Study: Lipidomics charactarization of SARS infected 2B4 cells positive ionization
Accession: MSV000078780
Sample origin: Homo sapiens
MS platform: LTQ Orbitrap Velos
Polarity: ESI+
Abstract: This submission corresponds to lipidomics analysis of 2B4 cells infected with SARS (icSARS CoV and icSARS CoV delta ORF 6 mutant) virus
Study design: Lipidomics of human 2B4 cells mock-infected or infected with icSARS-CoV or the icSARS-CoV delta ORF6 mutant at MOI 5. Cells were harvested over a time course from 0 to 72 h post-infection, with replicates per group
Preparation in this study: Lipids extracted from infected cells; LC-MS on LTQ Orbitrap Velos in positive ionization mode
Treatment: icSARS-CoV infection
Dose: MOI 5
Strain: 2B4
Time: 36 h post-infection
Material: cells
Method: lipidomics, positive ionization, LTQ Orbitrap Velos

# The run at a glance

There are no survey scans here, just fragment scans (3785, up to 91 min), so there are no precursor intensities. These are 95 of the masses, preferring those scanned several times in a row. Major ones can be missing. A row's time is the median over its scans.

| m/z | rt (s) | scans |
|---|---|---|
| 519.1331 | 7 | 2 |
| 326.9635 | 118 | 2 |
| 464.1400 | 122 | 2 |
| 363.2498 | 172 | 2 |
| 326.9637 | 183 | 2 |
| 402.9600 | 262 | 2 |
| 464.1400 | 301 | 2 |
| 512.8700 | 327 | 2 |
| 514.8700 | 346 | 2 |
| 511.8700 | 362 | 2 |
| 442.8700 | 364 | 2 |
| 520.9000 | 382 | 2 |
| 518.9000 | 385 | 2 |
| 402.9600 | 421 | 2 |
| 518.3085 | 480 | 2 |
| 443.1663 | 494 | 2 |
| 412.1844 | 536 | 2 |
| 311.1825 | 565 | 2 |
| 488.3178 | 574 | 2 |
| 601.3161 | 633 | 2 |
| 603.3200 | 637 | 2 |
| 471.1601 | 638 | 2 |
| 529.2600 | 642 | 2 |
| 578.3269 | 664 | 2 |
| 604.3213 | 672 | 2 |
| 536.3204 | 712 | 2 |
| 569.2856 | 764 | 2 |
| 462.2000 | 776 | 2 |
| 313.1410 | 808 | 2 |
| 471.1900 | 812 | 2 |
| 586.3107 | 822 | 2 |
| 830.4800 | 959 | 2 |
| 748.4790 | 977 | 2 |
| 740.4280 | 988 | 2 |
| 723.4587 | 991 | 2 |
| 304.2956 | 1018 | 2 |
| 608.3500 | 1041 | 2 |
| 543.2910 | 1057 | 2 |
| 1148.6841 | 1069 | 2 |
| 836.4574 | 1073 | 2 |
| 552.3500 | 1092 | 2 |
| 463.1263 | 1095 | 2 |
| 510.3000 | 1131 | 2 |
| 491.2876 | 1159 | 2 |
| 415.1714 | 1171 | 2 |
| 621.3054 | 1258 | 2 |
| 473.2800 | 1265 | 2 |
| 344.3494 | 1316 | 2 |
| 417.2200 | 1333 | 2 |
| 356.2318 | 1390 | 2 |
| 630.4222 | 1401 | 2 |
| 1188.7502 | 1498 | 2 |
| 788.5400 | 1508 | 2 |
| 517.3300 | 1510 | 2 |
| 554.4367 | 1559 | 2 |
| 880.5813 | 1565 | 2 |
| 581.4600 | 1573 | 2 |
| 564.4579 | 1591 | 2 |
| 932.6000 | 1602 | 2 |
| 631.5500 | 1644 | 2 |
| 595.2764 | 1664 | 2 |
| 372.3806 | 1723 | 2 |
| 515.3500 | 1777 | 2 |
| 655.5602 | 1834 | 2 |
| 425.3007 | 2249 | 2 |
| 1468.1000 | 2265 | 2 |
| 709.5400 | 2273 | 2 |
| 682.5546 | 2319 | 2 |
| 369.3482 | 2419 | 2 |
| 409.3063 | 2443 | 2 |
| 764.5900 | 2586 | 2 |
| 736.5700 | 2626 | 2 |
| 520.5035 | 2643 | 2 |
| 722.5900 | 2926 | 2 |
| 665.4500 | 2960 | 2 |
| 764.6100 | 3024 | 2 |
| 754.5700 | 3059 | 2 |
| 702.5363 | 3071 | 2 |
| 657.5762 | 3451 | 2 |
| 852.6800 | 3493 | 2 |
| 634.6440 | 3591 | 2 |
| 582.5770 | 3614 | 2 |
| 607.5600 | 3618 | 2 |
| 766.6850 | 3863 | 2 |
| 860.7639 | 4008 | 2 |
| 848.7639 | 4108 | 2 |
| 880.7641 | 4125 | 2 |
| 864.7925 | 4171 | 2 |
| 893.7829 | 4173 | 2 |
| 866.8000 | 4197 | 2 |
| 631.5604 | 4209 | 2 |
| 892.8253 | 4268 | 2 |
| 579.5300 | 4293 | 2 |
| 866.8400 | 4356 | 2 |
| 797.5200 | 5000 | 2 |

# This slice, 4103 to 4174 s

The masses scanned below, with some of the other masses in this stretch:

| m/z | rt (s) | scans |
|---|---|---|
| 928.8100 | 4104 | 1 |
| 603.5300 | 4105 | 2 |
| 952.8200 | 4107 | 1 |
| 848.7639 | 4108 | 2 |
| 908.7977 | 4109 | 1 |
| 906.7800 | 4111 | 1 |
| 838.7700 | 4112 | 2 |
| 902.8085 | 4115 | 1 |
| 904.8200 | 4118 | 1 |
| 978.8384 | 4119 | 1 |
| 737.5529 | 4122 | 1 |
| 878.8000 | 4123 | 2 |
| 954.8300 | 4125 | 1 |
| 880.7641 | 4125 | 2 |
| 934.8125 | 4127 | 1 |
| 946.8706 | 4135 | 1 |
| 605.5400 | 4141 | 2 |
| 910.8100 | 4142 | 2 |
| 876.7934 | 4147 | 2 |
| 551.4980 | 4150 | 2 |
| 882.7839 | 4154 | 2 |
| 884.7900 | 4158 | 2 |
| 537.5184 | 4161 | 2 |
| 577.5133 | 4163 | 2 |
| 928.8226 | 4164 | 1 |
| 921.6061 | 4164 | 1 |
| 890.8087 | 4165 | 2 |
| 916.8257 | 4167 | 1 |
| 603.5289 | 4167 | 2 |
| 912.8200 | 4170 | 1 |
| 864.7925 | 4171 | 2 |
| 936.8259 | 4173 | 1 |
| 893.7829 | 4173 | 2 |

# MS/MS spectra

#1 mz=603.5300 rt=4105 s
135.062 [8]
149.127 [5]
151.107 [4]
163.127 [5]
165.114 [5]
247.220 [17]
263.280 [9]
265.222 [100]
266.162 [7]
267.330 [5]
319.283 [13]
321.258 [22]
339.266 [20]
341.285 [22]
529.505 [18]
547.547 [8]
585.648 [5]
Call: Composition C39H71O4+; not identified further. This scan alone may not settle the call.

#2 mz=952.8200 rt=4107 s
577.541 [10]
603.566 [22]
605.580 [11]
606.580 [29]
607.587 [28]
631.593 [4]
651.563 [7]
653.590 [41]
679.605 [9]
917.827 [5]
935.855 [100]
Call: Tentative composition C61H110NO6+. This scan alone may not settle the call.

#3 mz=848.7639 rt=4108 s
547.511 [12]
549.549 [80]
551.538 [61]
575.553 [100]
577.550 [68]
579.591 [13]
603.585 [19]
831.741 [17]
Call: Tentative composition C53H102NO6+. This scan alone may not settle the call.

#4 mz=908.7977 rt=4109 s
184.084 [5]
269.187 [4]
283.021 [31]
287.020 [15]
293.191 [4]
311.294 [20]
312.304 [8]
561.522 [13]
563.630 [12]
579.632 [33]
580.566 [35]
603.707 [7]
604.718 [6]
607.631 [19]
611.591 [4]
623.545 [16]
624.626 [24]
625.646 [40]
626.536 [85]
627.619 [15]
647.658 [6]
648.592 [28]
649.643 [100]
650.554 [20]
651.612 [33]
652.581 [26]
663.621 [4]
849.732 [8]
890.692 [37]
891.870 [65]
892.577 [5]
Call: Tentative composition C59H106NO5+.

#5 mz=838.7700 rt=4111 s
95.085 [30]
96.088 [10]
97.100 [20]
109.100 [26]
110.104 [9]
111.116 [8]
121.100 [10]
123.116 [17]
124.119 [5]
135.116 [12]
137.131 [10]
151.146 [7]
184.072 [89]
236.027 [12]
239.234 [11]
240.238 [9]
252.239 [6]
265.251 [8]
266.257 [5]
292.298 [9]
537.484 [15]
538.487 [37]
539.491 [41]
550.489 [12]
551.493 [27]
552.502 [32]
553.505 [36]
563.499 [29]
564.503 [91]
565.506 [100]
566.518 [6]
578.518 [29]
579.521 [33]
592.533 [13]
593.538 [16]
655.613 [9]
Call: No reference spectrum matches. No confident formula. Fragments with one fitting formula: 137.131 C10H17+, 135.116 C10H15+, 123.116 C9H15+, 121.100 C9H13+, 111.116 C8H15+, 109.100 C8H13+, 97.100 C7H13+, 95.085 C7H11+.

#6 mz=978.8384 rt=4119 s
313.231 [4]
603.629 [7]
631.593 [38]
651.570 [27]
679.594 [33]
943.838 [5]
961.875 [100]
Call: Tentative composition C63H112NO6+. Some main peaks are unassigned, so the spectrum may be mixed.

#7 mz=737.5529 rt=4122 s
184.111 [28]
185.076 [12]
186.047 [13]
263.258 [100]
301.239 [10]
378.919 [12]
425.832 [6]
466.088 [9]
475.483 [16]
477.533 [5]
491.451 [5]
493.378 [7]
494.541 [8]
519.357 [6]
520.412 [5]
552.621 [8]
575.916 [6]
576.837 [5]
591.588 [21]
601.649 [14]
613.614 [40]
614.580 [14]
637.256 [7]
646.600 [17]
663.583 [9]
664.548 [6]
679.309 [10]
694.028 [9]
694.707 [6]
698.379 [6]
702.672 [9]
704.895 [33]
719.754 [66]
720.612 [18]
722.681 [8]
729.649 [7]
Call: Tentative composition C42H78N2O6P+. This scan alone may not settle the call.

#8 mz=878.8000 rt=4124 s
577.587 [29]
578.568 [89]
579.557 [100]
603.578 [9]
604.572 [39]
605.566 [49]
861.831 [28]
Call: Tentative composition C55H106NO6+. The selected precursor is its M+2 isotope peak.

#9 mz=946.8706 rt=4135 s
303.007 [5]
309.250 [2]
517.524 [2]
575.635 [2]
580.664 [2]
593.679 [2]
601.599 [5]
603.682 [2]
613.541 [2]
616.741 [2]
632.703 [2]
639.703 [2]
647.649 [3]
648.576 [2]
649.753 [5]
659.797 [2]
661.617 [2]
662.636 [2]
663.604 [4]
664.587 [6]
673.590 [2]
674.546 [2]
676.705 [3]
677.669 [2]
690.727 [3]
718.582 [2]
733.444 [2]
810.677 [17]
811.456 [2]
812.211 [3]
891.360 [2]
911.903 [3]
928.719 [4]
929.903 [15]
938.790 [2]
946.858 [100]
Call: Tentative composition C60H116NO6+.

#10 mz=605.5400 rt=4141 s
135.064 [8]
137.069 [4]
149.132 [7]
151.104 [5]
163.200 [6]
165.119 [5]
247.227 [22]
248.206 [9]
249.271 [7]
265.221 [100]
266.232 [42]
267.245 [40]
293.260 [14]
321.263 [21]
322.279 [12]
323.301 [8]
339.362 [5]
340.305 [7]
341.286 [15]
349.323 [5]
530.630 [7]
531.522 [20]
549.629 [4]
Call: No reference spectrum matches. No confident formula. Fragments with one fitting formula: 149.132 C11H17+, 135.064 C5H11O4+.

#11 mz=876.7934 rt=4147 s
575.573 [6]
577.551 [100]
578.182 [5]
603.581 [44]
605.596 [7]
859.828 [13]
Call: Tentative composition C55H106NO6+.
Peak formulas, by exact mass:
m/z 575.573 C39H75O2+
m/z 577.551 C38H73O3+

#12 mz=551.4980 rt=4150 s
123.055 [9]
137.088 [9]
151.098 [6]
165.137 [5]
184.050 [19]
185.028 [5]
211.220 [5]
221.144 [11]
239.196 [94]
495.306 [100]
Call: Composition C35H67O4+; not identified further. This scan alone may not settle the call.

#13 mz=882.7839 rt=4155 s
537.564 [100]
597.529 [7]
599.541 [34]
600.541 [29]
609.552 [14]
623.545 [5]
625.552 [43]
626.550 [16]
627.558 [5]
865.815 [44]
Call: Tentative composition C57H104NO5+. This scan alone may not settle the call.

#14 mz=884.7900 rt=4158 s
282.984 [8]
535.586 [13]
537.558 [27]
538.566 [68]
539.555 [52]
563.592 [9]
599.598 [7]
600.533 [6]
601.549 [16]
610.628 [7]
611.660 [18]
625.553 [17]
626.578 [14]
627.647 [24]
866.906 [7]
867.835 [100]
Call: Tentative composition C57H104NO5+. The selected precursor is its M+2 isotope peak.

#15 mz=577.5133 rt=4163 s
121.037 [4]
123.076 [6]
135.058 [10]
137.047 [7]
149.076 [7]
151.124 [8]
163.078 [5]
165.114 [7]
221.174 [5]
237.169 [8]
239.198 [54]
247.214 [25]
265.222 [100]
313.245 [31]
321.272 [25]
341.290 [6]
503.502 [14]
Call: Tentative composition C37H69O4+. This scan alone may not settle the call.

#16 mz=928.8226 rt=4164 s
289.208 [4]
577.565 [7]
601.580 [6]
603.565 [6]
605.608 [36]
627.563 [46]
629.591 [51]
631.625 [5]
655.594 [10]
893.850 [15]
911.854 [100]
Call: Composition C59H110NO6+; not identified further. This scan alone may not settle the call.

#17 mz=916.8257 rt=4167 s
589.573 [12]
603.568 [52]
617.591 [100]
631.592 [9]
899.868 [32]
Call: Tentative composition C58H110NO6+.

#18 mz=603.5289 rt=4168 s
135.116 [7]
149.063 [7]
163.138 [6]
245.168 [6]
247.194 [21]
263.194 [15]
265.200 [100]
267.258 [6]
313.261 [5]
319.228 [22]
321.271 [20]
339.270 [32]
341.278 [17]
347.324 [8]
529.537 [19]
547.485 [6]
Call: Composition C39H71O4+; not identified further. This scan alone may not settle the call.

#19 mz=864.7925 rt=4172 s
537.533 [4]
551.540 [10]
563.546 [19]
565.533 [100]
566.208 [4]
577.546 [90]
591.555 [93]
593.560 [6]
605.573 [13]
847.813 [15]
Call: Composition C54H106NO6+; not identified further. This scan alone may not settle the call.

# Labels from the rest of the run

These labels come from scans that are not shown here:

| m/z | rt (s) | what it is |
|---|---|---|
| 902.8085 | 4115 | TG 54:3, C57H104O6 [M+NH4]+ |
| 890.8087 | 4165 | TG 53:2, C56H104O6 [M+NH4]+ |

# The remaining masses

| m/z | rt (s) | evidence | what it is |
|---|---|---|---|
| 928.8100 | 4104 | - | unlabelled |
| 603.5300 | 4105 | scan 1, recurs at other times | probably C39H71O4+ (perhaps background, or a peak's tail) |
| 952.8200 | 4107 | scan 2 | tentatively C61H110NO6+ |
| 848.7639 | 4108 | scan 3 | tentatively C53H102NO6+ |
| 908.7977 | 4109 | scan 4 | tentatively C59H106NO5+ |
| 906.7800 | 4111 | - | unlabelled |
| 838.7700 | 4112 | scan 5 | unlabelled |
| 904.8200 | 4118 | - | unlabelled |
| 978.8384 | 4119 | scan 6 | tentatively C63H112NO6+ (the spectrum may be mixed) |
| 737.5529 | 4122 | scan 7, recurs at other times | tentatively C42H78N2O6P+ (perhaps background, or a peak's tail) |
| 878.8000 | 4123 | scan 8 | perhaps an isotope peak of C55H106NO6+ |
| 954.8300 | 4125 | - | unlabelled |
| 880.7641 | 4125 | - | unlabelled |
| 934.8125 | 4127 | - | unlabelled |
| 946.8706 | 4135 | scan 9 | tentatively C60H116NO6+ |
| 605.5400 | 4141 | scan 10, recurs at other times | unlabelled (perhaps background, or a peak's tail) |
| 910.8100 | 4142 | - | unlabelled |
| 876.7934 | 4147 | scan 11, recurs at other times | tentatively C55H106NO6+ (perhaps background, or a peak's tail) |
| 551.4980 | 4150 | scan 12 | probably C35H67O4+ |
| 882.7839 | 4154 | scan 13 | tentatively C57H104NO5+ |
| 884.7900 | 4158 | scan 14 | perhaps an isotope peak of C57H104NO5+ |
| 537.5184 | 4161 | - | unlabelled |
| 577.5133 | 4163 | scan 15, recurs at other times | tentatively C37H69O4+ (perhaps background, or a peak's tail) |
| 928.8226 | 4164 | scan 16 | probably C59H110NO6+ |
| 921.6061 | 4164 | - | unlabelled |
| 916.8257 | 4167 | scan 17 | tentatively C58H110NO6+ |
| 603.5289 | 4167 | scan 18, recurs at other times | probably C39H71O4+ (perhaps background, or a peak's tail) |
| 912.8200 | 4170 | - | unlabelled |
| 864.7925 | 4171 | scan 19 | probably C54H106NO6+ |
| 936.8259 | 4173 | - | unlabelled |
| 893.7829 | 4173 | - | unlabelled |